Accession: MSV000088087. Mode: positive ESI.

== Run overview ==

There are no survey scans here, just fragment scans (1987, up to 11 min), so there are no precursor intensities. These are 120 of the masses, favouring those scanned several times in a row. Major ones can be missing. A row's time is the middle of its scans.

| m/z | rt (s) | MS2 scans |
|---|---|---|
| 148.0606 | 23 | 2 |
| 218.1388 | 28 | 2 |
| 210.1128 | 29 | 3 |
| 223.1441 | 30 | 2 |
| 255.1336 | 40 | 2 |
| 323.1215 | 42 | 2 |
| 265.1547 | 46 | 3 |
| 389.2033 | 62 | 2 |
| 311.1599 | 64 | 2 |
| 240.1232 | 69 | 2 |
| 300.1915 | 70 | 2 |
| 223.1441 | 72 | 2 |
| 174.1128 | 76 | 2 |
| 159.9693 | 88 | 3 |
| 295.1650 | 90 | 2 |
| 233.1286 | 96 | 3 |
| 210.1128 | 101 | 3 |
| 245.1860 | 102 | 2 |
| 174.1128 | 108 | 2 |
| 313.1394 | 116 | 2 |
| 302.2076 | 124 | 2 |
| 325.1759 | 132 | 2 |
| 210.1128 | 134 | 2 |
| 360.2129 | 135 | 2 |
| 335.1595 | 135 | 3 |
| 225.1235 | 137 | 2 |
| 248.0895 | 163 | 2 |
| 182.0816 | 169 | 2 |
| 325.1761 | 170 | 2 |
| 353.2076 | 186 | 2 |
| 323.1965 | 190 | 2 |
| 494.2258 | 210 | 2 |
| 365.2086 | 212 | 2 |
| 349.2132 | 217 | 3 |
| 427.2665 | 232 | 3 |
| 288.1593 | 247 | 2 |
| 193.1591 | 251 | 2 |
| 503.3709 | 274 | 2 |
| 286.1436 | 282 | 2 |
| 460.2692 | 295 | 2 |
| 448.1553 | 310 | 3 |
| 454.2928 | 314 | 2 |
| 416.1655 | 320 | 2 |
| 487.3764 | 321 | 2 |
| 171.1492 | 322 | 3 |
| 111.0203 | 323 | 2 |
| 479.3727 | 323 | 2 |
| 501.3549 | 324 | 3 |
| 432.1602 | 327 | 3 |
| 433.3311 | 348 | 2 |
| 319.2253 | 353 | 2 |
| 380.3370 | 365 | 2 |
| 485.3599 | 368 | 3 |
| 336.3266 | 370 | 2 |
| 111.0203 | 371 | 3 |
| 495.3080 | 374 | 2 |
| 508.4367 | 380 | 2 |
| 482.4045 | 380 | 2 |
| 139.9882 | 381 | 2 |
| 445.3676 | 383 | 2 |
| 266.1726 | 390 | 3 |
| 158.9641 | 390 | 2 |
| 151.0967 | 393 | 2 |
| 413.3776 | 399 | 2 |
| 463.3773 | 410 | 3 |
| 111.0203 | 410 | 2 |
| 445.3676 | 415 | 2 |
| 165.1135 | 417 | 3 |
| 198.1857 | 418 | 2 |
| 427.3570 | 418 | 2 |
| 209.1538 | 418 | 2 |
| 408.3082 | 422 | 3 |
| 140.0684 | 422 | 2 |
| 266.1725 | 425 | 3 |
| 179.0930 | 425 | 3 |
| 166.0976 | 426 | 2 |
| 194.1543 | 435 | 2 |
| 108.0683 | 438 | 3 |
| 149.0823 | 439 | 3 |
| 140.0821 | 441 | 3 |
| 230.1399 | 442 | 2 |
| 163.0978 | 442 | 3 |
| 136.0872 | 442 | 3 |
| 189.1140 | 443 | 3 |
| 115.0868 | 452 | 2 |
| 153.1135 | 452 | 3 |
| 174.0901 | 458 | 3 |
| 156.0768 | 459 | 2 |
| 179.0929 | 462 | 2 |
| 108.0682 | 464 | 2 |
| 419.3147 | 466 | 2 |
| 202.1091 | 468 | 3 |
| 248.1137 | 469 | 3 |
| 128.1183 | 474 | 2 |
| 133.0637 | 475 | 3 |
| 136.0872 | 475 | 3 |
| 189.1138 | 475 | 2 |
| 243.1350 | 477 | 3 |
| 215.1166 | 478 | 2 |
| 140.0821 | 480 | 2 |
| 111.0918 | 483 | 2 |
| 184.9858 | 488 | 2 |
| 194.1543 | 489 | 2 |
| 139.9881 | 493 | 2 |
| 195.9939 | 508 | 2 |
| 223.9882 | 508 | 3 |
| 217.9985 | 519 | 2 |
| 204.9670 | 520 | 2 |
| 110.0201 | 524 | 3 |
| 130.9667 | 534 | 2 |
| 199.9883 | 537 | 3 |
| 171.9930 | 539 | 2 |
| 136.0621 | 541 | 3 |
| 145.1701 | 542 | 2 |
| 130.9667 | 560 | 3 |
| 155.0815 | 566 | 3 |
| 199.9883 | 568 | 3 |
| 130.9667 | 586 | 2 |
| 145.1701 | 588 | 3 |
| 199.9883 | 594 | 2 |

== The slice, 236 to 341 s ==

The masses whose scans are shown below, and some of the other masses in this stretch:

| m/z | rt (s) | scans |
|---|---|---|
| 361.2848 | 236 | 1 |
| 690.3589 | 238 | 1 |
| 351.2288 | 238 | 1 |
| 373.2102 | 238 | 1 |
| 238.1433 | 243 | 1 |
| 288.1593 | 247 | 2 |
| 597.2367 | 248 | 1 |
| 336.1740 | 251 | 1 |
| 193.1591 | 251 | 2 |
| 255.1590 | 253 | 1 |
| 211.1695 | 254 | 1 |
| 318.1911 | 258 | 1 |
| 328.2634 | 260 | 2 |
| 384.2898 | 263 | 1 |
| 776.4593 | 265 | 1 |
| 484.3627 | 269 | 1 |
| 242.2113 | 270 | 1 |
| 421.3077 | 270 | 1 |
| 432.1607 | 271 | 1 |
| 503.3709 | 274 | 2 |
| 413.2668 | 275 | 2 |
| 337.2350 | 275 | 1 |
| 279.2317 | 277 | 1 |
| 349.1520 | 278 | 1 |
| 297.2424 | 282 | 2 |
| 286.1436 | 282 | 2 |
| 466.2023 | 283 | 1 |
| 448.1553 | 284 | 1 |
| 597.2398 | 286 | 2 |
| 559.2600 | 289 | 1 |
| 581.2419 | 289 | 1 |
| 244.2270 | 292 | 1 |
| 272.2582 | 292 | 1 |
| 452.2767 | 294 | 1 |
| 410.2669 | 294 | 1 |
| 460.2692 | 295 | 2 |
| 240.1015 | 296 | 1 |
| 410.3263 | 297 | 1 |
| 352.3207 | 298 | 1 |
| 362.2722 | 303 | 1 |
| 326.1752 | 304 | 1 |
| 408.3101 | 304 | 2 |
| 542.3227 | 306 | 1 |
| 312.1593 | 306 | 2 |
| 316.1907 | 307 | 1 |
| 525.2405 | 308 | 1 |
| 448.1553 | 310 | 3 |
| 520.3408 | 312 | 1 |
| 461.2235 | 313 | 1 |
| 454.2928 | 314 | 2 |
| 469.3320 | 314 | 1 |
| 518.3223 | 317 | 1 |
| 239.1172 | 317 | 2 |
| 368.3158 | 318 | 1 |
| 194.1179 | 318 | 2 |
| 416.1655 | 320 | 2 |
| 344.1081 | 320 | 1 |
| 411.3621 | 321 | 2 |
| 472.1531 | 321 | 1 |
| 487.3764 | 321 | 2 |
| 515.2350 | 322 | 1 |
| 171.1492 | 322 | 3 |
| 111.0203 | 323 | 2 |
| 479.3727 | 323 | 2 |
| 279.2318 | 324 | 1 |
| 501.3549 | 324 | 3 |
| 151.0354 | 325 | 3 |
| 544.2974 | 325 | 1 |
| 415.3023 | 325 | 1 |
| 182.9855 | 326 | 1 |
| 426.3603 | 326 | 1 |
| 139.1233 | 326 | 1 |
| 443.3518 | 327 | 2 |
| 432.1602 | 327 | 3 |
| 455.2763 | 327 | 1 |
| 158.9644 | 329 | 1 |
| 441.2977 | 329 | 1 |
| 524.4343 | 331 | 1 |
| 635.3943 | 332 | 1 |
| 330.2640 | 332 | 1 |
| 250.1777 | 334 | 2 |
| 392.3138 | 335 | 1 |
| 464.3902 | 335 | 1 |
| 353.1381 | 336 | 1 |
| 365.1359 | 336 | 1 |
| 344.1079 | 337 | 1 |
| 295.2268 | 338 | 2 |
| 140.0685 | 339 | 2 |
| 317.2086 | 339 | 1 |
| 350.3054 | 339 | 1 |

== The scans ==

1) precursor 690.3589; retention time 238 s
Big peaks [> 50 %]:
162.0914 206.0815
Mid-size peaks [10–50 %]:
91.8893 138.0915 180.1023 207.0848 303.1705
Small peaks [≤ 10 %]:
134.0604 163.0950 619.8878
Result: Small ions: 138.0915 C8H12NO+.

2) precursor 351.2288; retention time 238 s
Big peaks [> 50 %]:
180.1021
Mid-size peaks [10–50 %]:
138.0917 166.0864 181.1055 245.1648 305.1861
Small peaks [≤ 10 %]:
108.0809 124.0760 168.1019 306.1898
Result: Formula candidates: C19H31N2O4+ 0.11. Small ions: 138.0917 C8H12NO+, 124.0760 C7H10NO+, 108.0809 C7H10N+.

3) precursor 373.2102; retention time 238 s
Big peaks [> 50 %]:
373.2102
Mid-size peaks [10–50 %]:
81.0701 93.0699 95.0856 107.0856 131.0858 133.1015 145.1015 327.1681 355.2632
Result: Neutral losses: C2H6O to 327.1681. Small ions: 145.1015 C11H13+, 133.1015 C10H13+, 131.0858 C10H11+, 107.0856 C8H11+, 95.0856 C7H11+, 93.0699 C7H9+, 81.0701 C6H9+.

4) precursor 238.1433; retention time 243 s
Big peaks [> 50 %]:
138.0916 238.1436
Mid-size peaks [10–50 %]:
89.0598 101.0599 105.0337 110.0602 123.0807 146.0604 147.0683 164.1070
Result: Formula candidates: C13H20NO3+ 0.76. Assuming C13H20NO3+: fragment formulas: 164.1070 C10H14NO+, 138.0916 C8H12NO+, 123.0807 C8H11O+, 110.0602 C6H8NO+, 105.0337 C7H5O+, 101.0599 C5H9O2+.

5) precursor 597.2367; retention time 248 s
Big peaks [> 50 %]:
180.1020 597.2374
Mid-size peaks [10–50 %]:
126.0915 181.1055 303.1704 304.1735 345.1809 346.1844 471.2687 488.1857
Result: Likely para-Hydroxyatorvastatin, CC(C)c1c(C(=O)Nc2ccc(O)cc2)c(-c2ccccc2)c(-c2ccc(F)cc2)n1CCC(O)CC(O)CC(=O)O (C33H35FN2O6, [M+Na]+). Another ion of the same compound would help confirm this. Estimated probability 0.78.
Peak formulas, by exact mass:
  126.0915 = C7H12NO+
  180.1020 = C10H14NO2+
  346.1844 = C23H23FN2+•
  597.2374 = precursor

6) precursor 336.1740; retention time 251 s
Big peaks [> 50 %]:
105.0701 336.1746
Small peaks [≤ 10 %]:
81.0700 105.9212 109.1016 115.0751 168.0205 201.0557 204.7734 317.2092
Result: Formula candidates: C17H26N3O2S+ 0.20. Small ions: 115.0751 C6H11O2+, 109.1016 C8H13+, 105.0701 C8H9+, 81.0700 C6H9+.

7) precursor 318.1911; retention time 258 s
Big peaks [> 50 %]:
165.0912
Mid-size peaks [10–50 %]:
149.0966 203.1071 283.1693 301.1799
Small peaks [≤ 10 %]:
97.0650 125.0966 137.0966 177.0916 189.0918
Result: Small ions: 149.0966 C10H13O+, 137.0966 C9H13O+, 125.0966 C8H13O+, 97.0650 C6H9O+.

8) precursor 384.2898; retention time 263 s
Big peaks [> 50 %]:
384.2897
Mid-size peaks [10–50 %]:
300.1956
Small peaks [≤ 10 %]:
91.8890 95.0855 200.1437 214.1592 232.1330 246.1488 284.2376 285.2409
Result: Likely formula C25H37NO2 ([M+H]+, ion C25H38NO2+). Estimated probability 0.74.
Peak formulas, by exact mass:
  95.0855 = C7H11+
  200.1437 = C14H18N+ (C11H20O2 lost)
  214.1592 = C15H20N+ (C10H18O2 lost)
  232.1330 = C14H18NO2+ (C11H20 lost)
  246.1488 = C15H20NO2+ (C10H18 lost)
  284.2376 = C20H30N+ (C5H8O2 lost)
  300.1956 = C19H26NO2+ (C6H12 lost)
  384.2897 = precursor

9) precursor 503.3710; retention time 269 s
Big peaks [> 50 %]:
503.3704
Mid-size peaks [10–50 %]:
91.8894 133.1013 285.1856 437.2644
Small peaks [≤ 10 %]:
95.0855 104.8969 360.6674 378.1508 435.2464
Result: Small ions: 133.1013 C10H13+, 95.0855 C7H11+.

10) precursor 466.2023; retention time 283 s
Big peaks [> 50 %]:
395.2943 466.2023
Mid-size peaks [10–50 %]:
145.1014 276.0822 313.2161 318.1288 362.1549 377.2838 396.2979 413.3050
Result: Likely formula C27H28FNO5 ([M+H]+, ion C27H29FNO5+). A better scan would help confirm this. Estimated probability 0.88.
Chance of each structure:
  0.07 CC(C)c1c(C(=O)O)c(-c2ccccc2)c(-c2ccc(F)cc2)n1CCC1CC(O)CC(=O)O1 as [M+H]+
  0.06 CC(C)n1c(CCC2CC(O)CC(=O)O2)c(-c2ccc(F)cc2)c(-c2ccccc2)c1C(=O)O as [M+H]+
  0.06 CC(C)c1c2c(c(-c3ccc(F)cc3)n1CCC(O)CC(O)CC(=O)O)-c1ccccc1C2=O as [M+H]+ (in silico)
  0.03 CC(C)c1c(C(=O)O)c(-c2ccccc2)c(-c2ccc(F)cc2)n1CCC(O)CC(O)CC(=O)O as [M+H-H2O]+
  0.78 something else
Peak formulas, by exact mass:
  145.1014 = C11H13+
  276.0822 = C18H11FNO+ (C9H18O4 lost)
  466.2023 = precursor

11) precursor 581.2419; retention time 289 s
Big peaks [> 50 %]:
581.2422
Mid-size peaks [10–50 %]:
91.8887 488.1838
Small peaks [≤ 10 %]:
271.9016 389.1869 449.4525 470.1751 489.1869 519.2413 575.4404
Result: Best ion formula, uncertain: C33H35FN2NaO5+. Estimated probability 0.60. Likely class: Pyrroles.
Peak formulas, by exact mass:
  470.1751 = C27H26FNNaO4+ (C6H9NO lost)
  519.2413 = C32H33FN2NaO2+ (CH2O3 lost)
  581.2422 = precursor

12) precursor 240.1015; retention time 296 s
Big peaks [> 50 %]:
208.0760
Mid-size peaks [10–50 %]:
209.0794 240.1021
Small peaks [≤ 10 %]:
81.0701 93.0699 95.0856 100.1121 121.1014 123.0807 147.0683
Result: Likely formula C15H13NO2 ([M+H]+, ion C15H14NO2+). Estimated probability 0.86.
Chance of each structure for C15H13NO2 [M+H]+:
  0.20 3-methoxy-3-phenyl-2H-isoindol-1-one, COC1(c2ccccc2)NC(=O)c2ccccc21
  0.04 methyl 2-(benzylideneamino)benzoate, COC(=O)c1ccccc1N=Cc1ccccc1
  0.76 something else
Peak formulas, by exact mass:
  81.0701 = C6H9+ (C9H5NO2 lost)
  208.0760 = C14H10NO+ (CH4O lost)
  240.1021 = precursor

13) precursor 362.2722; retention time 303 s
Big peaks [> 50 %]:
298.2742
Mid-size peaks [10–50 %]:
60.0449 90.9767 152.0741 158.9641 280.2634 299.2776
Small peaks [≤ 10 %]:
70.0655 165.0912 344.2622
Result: Likely formula C19H39NO3S ([M+H]+, ion C19H40NO3S+). Estimated probability 0.88.
Chance of each structure for C19H39NO3S [M+H]+:
  0.19 CCCCCCCCCCCCCC(=O)NC(CO)CCS(C)=O (in silico)
  0.81 something else
Peak formulas, by exact mass:
  60.0449 = C2H6NO+
  70.0655 = C4H8N+
  152.0741 = C5H14NO2S+
  165.0912 = C10H13O2+
  280.2634 = C18H34NO+
  298.2742 = C18H36NO2+ (CH4OS lost)
  344.2622 = C19H38NO2S+ (H2O lost)

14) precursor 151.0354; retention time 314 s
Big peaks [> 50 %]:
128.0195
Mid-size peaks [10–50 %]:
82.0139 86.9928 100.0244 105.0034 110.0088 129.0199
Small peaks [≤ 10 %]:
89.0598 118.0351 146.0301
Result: Likely magnesium adduct ion: MgC5H7N2O2+. Estimated probability 0.79.

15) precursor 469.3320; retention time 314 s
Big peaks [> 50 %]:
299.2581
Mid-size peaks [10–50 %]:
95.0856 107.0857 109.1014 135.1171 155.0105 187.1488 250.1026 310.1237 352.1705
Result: Best ion formula, uncertain: C30H45O4+. Estimated probability 0.73.
Peak formulas, by exact mass:
  95.0856 = C7H11+
  107.0857 = C8H11+
  109.1014 = C8H13+
  135.1171 = C10H15+
  187.1488 = C14H19+
  299.2581 = C18H35O3+ (C12H10O lost)

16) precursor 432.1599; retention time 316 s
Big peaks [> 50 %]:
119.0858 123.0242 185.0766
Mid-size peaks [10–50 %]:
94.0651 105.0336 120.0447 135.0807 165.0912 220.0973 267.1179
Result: Small ions: 165.0912 C10H13O2+, 135.0807 C9H11O+, 119.0858 C9H11+, 94.0651 C6H8N+.

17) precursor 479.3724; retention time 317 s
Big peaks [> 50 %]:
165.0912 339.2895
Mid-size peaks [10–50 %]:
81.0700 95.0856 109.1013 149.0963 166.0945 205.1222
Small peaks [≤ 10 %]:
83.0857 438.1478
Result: Tentatively Cc1c(C)c2c(c(C)c1O)CCC(C)(CCCC(C)CCCC(C)(O)CCC(O)C(C)(C)O)O2 or a related isomer (C29H50O5, [M+H]+). Estimated probability 0.50.
Chance of each structure for C29H50O5 [M+H]+:
  0.11 Cc1c(C)c2c(c(C)c1O)CCC(C)(CCCC(C)CCCC(C)(O)CCC(O)C(C)(C)O)O2
  0.06 CCC(O)C(O)CCC(C)(O)CCCC(C)CCCC1(C)CCc2c(C)c(O)c(C)c(C)c2O1
  0.04 Cc1c(C)c2c(c(C)c1O)CCC(C)(CCCC(CO)CCCC(CO)CCCC(C)CO)O2
  0.79 something else
Peak formulas, by exact mass:
  81.0700 = C6H9+
  83.0857 = C6H11+
  95.0856 = C7H11+
  109.1013 = C8H13+
  149.0963 = C10H13O+
  165.0912 = C10H13O2+
  205.1222 = C13H17O2+
  339.2895 = C21H39O3+ (C8H12O2 lost)

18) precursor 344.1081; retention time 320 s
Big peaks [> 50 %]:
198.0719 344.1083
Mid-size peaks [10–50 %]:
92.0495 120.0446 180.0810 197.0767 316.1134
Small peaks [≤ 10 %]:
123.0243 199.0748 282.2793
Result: Formula candidates: C13H18N3O8+ 0.53; C15H23NO4PS+ 0.31. The first would be C13H17N3O8 as [M+H]+. Assuming C13H18N3O8+: assigned product ions: 316.1134 C12H18N3O7+, 198.0719 C4H12N3O6+, 197.0767 C5H13N2O6+, 120.0446 C7H6NO+, 92.0495 C6H6N+. Neutral losses: CO to 316.1134.

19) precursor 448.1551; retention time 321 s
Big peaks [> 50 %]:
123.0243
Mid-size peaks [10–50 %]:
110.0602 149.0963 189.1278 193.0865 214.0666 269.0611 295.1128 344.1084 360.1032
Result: Best ion formula, uncertain: C26H23FNO5+. Estimated probability 0.56.
Peak formulas, by exact mass:
  110.0602 = C6H8NO+
  123.0243 = C7H4FO+
  149.0963 = C10H13O+
  189.1278 = C13H17O+
  214.0666 = C13H9FNO+
  269.0611 = C16H10FO3+ (C10H13NO2 lost)

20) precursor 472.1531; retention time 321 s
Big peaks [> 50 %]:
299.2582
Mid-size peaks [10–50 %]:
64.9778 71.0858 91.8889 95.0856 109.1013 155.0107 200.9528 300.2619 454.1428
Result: Neutral losses: H2O to 454.1428. Small ions: 109.1013 C8H13+, 95.0856 C7H11+, 71.0858 C5H11+.

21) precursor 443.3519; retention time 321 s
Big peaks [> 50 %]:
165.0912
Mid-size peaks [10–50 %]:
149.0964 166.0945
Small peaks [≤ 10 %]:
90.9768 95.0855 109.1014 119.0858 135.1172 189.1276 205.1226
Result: Elutes with scan 17, and the two masses fit one molecule, C29H50O5, as [M+H]+ there and [M+H-2H2O]+ here. The ion is then C29H47O3+.
Chance of each structure:
  0.09 13'-carboxy-alpha-tocopherol, Cc1c(C)c2c(c(C)c1O)CCC(C)(CCCC(C)CCCC(C)CCCC(C)C(=O)O)O2 as [M+H-H2O]+
  0.06 CC(C)=CCCC(C)=CCCC(C)=CCCC(C)(O)CCc1c(C)c(C)c(O)c(O)c1C as [M+H]+
  0.06 CC(C)=CCCC(C)=CCCC(C)=CCCC(C)(O)CCc1c(C)c(O)c(C)c(C)c1O as [M+H]+
  0.05 CC(C)=CCCC(C)=CCCC(C)=CCCC(C)(O)CCc1c(C)c(C)c(C)c(O)c1O as [M+H]+
  0.74 something else
Peak formulas, by exact mass:
  119.0858 = C9H11+
  149.0964 = C10H13O+
  165.0912 = C10H13O2+
  189.1276 = C13H17O+

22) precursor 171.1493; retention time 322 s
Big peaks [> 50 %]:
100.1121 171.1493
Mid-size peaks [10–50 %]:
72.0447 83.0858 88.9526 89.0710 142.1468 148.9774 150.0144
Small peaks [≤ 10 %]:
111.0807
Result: Likely formula C9H18N2O ([M+H]+, ion C9H19N2O+). Estimated probability 0.84.
Peak formulas, by exact mass:
  72.0447 = C3H6NO+ (C6H13N lost)
  83.0858 = C6H11+ (C3H8N2O lost)
  89.0710 = C3H9N2O+ (C6H10 lost)
  100.1121 = C6H14N+ (C3H5NO lost)
  111.0807 = C7H11O+ (C2H8N2 lost)
  171.1493 = precursor

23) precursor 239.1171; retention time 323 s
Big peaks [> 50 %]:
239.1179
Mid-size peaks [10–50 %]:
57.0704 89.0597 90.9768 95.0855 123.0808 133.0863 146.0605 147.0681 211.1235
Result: Best ion formula, uncertain: C15H15N2O+. A better scan would help confirm this. Estimated probability 0.74.
Peak formulas, by exact mass:
  57.0704 = C4H9+ (C11H6N2O lost)
  95.0855 = C7H11+ (C8H4N2O lost)
  123.0808 = C8H11O+ (C7H4N2 lost)
  146.0605 = C9H8NO+ (C6H7N lost)
  147.0681 = C9H9NO+•
  211.1235 = C14H15N2+ (CO lost)
  239.1179 = precursor

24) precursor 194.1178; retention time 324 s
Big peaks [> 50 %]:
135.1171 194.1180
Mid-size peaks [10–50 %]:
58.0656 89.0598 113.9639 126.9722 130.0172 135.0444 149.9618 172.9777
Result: Best ion formula, uncertain: C11H16NO2+. Possibly formed in the source. Estimated probability 0.80.
Peak formulas, by exact mass:
  58.0656 = C3H8N+ (C8H8O2 lost)
  135.0444 = C8H7O2+ (C3H9N lost)
  135.1171 = C10H15+ (CHNO2 lost)
  194.1180 = precursor

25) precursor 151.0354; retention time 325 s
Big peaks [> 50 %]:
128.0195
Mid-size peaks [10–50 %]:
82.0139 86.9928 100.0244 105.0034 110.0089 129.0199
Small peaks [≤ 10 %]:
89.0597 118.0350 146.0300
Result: Likely magnesium adduct ion: MgC5H7N2O2+. Estimated probability 0.79.

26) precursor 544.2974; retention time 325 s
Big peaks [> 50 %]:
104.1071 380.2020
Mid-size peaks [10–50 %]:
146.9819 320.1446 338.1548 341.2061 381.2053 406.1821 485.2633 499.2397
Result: Neutral losses: C2H7N to 499.2397. Small ions: 104.1071 C5H14NO+. Commonly read as 104.1071 (choline), though other structures fit.

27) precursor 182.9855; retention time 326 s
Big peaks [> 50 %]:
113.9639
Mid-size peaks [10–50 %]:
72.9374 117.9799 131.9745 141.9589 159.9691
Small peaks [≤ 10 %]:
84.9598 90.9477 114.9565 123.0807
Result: Likely inorganic or metal-containing ion. Estimated probability 0.80.

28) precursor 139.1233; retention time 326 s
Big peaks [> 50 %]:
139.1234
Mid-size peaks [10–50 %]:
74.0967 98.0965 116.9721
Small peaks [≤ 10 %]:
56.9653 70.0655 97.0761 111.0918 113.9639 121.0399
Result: Best ion formula, uncertain: C8H15N2+. The call may need more than this one scan. Estimated probability 0.73.
Peak formulas, by exact mass:
  70.0655 = C4H8N+ (C4H7N lost)
  74.0967 = C4H12N+ (C4H3N lost)
  97.0761 = C5H9N2+ (C3H6 lost)
  98.0965 = C6H12N+ (C2H3N lost)
  111.0918 = C6H11N2+ (C2H4 lost)
  139.1234 = precursor

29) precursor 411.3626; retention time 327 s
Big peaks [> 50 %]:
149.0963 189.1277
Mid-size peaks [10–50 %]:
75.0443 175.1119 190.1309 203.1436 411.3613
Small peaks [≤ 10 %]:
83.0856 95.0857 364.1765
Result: Tentatively CC(C)=CCCC(C)CCCC(C)=CCCC1(C)CCc2cc(C)c(C)c(C)c2O1 or a related isomer (C29H46O, [M+H]+). Estimated probability 0.51.
Chance of each structure:
  0.09 CC(C)=CCCC(C)CCCC(C)=CCCC1(C)CCc2cc(C)c(C)c(C)c2O1 as [M+H]+
  0.06 CC(C)=CCCC(C)CCCC(C)CCCC1(C)CCc2c(C)c(O)c(C)c(C)c2O1 as [M+H-H2O]+
  0.03 CC(C)=CCCC(C)CCCC(C)=CCCC1(C)CCc2c(C)cc(C)c(C)c2O1 as [M+H]+ (in silico)
  0.82 something else
Peak formulas, by exact mass:
  83.0856 = C6H11+
  95.0857 = C7H11+
  149.0963 = C10H13O+
  175.1119 = C12H15O+
  189.1277 = C13H17O+
  203.1436 = C14H19O+
  411.3613 = precursor

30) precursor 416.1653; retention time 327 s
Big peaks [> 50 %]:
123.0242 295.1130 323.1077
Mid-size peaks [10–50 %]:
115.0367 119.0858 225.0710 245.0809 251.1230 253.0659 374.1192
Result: Likely formula C26H22FNO3 ([M+H]+, ion C26H23FNO3+). Estimated probability 0.78.
Chance of each structure for C26H22FNO3 [M+H]+:
  0.23 CC(C)C(=O)C(C(=O)Nc1ccccc1)=C(C(=O)c1ccc(F)cc1)c1ccccc1
  0.77 something else
Peak formulas, by exact mass:
  119.0858 = C9H11+
  123.0242 = C7H4FO+
  251.1230 = C18H16F+ (C8H7NO3 lost)
  374.1192 = C23H17FNO3+ (C3H6 lost)

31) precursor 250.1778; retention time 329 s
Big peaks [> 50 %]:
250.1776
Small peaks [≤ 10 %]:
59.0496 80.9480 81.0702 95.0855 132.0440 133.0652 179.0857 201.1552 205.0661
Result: Ion formula C13H25NNaO2+; adduct and structure open. Another ion of the same compound would help confirm this.

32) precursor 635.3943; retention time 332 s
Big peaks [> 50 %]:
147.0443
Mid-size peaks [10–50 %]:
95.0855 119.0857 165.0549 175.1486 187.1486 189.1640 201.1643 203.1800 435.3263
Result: Likely formula C39H54O7 ([M+H]+, ion C39H55O7+). Estimated probability 0.96.
Chance of each structure for C39H54O7 [M+H]+:
  0.17 3-O-trans-p-coumaroyltormentic acid, CC1CCC2(C(=O)O)CCC3(C)C(=CCC4C5(C)CC(O)C(OC(=O)C=Cc6ccc(O)cc6)C(C)(C)C5CCC43C)C2C1(C)O
  0.04 3-O-Coumaroylarjunolic acid, CC1(C)CCC2(C(=O)O)CCC3(C)C(=CCC4C5(C)CC(O)C(OC(=O)C=Cc6ccc(O)cc6)C(C)(CO)C5CCC43C)C2C1
  0.04 CC1(C)CCC2(C(=O)O)CCC3(C)C(=CCC4C5(C)CC(O)C(O)C(C)(COC(=O)C=Cc6ccc(O)cc6)C5CCC43C)C2C1
  0.03 3-O-Coumaroylasiatic acid, CC1CCC2(C(=O)O)CCC3(C)C(=CCC4C5(C)CC(O)C(OC(=O)C=Cc6ccc(O)cc6)C(C)(CO)C5CCC43C)C2C1C
  0.72 something else
Peak formulas, by exact mass:
  95.0855 = C7H11+
  119.0857 = C9H11+
  147.0443 = C9H7O2+
  165.0549 = C9H9O3+
  175.1486 = C13H19+
  187.1486 = C14H19+
  189.1640 = C14H21+
  201.1643 = C15H21+
  203.1800 = C15H23+
  435.3263 = C30H43O2+

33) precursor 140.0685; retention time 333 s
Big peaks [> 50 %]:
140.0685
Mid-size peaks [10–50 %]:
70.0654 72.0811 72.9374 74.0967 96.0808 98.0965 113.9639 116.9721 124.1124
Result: Small ions: 72.0811 C4H10N+, 70.0654 C4H8N+. Commonly read as 70.0654 (proline immonium), though other structures fit.

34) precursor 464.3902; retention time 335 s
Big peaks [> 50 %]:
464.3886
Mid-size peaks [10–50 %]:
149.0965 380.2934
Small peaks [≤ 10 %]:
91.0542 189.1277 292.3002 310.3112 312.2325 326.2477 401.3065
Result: Small ions: 149.0965 C10H13O+, 91.0542 C7H7+. Commonly read as 91.0542 (benzyl or tropylium), though other structures fit.

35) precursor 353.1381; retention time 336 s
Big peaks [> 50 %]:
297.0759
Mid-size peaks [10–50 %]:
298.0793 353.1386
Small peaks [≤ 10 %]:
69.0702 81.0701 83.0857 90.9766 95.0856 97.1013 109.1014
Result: Likely formula C21H20O5 ([M+H]+, ion C21H21O5+). Estimated probability 0.89.
Chance of each structure for C21H20O5 [M+H]+:
  0.06 Gancaonin G, COc1cc2occ(-c3ccc(O)cc3)c(=O)c2c(O)c1CC=C(C)C
  0.04 Gancaonin A, COc1ccc(-c2coc3cc(O)c(CC=C(C)C)c(O)c3c2=O)cc1
  0.90 something else
Peak formulas, by exact mass:
  81.0701 = C6H9+
  83.0857 = C6H11+
  95.0856 = C7H11+
  97.1013 = C7H13+
  297.0759 = C17H13O5+ (C4H8 lost)
  353.1386 = precursor

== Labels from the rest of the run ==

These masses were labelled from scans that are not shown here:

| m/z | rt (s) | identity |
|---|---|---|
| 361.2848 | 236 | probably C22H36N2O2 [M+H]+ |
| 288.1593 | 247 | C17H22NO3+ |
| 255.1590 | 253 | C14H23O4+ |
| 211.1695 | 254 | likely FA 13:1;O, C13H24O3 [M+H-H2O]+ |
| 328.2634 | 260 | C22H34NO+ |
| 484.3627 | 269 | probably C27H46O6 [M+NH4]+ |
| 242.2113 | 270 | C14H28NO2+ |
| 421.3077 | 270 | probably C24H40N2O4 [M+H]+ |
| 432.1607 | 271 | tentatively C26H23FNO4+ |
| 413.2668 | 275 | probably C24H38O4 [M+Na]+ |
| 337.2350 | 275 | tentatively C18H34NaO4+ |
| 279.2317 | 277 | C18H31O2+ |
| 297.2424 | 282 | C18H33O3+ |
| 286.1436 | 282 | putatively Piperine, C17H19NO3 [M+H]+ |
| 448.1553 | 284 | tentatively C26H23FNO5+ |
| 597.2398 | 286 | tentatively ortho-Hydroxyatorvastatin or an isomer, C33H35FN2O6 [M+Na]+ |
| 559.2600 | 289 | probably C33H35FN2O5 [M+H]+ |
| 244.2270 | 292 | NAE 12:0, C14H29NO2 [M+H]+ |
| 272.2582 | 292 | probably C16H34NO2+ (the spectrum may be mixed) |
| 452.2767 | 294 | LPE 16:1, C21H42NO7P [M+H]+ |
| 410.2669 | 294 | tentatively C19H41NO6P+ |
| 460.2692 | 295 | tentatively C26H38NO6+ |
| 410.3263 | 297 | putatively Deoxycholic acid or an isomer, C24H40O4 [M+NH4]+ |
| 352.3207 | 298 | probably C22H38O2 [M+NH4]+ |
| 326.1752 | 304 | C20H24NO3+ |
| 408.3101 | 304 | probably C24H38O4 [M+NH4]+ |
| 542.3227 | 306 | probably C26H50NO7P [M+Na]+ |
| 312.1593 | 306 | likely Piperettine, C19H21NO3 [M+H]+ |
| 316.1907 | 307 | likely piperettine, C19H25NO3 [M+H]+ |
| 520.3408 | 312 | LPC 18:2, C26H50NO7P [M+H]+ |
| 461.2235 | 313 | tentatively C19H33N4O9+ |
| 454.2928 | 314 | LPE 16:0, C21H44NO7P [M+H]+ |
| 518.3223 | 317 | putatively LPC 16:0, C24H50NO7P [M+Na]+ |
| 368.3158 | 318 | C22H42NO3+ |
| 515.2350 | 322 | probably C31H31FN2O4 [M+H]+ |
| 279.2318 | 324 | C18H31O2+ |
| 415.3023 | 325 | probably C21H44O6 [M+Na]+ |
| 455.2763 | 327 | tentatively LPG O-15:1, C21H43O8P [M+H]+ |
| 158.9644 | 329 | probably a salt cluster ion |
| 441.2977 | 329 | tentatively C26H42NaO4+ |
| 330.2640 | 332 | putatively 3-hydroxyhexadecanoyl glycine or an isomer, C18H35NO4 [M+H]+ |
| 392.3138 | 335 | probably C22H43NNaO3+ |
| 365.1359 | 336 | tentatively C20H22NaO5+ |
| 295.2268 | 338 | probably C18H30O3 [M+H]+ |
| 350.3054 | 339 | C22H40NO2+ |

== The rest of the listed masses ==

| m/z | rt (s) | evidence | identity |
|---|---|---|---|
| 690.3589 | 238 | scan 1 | not assigned |
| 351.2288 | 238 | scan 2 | not assigned |
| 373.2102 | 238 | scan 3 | not assigned |
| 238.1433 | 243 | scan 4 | not assigned |
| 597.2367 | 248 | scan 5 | likely para-Hydroxyatorvastatin, C33H35FN2O6 [M+Na]+ |
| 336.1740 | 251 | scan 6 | not assigned |
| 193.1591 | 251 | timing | probably [M+H-2H2O]+ of the molecule that gives 211.1695 (likely FA 13:1;O) |
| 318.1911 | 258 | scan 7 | not assigned |
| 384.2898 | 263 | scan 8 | probably C25H37NO2 [M+H]+ |
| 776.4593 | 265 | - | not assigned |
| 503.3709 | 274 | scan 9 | not assigned |
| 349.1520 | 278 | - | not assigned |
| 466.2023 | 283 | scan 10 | probably C27H28FNO5 [M+H]+ |
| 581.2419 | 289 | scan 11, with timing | probably [M+Na]+ of the molecule that gives 559.2600 (C33H35FN2O5) |
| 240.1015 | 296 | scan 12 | probably C15H13NO2 [M+H]+ |
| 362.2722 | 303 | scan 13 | probably C19H39NO3S [M+H]+ |
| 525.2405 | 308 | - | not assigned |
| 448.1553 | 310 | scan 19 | tentatively C26H23FNO5+ |
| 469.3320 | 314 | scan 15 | tentatively C30H45O4+ |
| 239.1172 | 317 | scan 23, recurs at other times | tentatively C15H15N2O+ (perhaps background, or a peak's tail) |
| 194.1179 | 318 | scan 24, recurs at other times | tentatively C11H16NO2+ (perhaps background, or a peak's tail) |
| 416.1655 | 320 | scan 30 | probably C26H22FNO3 [M+H]+ |
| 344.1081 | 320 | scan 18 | not assigned |
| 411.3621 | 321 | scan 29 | tentatively CC(C)=CCCC(C)CCCC(C)=CCCC1(C)CCc2cc(C)c(C)c(C)c2O1 or an isomer, C29H46O [M+H]+ |
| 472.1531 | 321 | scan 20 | not assigned |
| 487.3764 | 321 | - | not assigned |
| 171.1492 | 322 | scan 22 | probably C9H18N2O [M+H]+ |
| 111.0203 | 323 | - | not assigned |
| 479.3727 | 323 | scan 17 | tentatively Cc1c(C)c2c(c(C)c1O)CCC(C)(CCCC(C)CCCC(C)(O)CCC(O)C(C)(C)O)O2 or an isomer, C29H50O5 [M+H]+ |
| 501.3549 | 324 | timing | probably [M+Na]+ of the molecule that gives 479.3727 (C29H50O5) |
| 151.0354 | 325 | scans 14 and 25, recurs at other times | probably a magnesium adduct ion (perhaps background, or a peak's tail) |
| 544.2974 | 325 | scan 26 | not assigned |
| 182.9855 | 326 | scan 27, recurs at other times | probably an inorganic or metal-containing ion (perhaps background, or a peak's tail) |
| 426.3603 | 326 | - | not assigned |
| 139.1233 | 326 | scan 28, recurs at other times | tentatively C8H15N2+ (perhaps background, or a peak's tail) |
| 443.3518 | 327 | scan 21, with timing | probably [M+H-2H2O]+ of the molecule that gives 479.3727 (C29H50O5) |
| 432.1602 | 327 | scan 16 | not assigned |
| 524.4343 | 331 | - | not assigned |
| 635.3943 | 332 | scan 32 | probably C39H54O7 [M+H]+ |
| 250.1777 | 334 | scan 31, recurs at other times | probably C13H25NNaO2+ (perhaps background, or a peak's tail) |
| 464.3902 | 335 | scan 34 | not assigned |
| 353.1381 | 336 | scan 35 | probably C21H20O5 [M+H]+ |
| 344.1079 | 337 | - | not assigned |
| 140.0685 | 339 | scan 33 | not assigned |
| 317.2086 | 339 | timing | probably [M+Na]+ of the molecule that gives 295.2268 (C18H30O3) |

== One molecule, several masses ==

- At 254 s, 2 masses probably come from one molecule, likely FA 13:1;O (C13H24O3): 211.1695 [M+H-H2O]+ and 193.1591 [M+H-2H2O]+.
- At 289 s, 2 masses probably come from one molecule, C33H35FN2O5: 559.2600 [M+H]+ and 581.2419 [M+Na]+.
- At 323 s, 3 masses probably come from one molecule, tentatively Cc1c(C)c2c(c(C)c1O)CCC(C)(CCCC(C)CCCC(C)(O)CCC(O)C(C)(C)O)O2 or an isomer (C29H50O5): 479.3727 [M+H]+, 501.3549 [M+Na]+ and 443.3518 [M+H-2H2O]+.
- At 338 s, 2 masses probably come from one molecule, C18H30O3: 295.2268 [M+H]+ and 317.2086 [M+Na]+.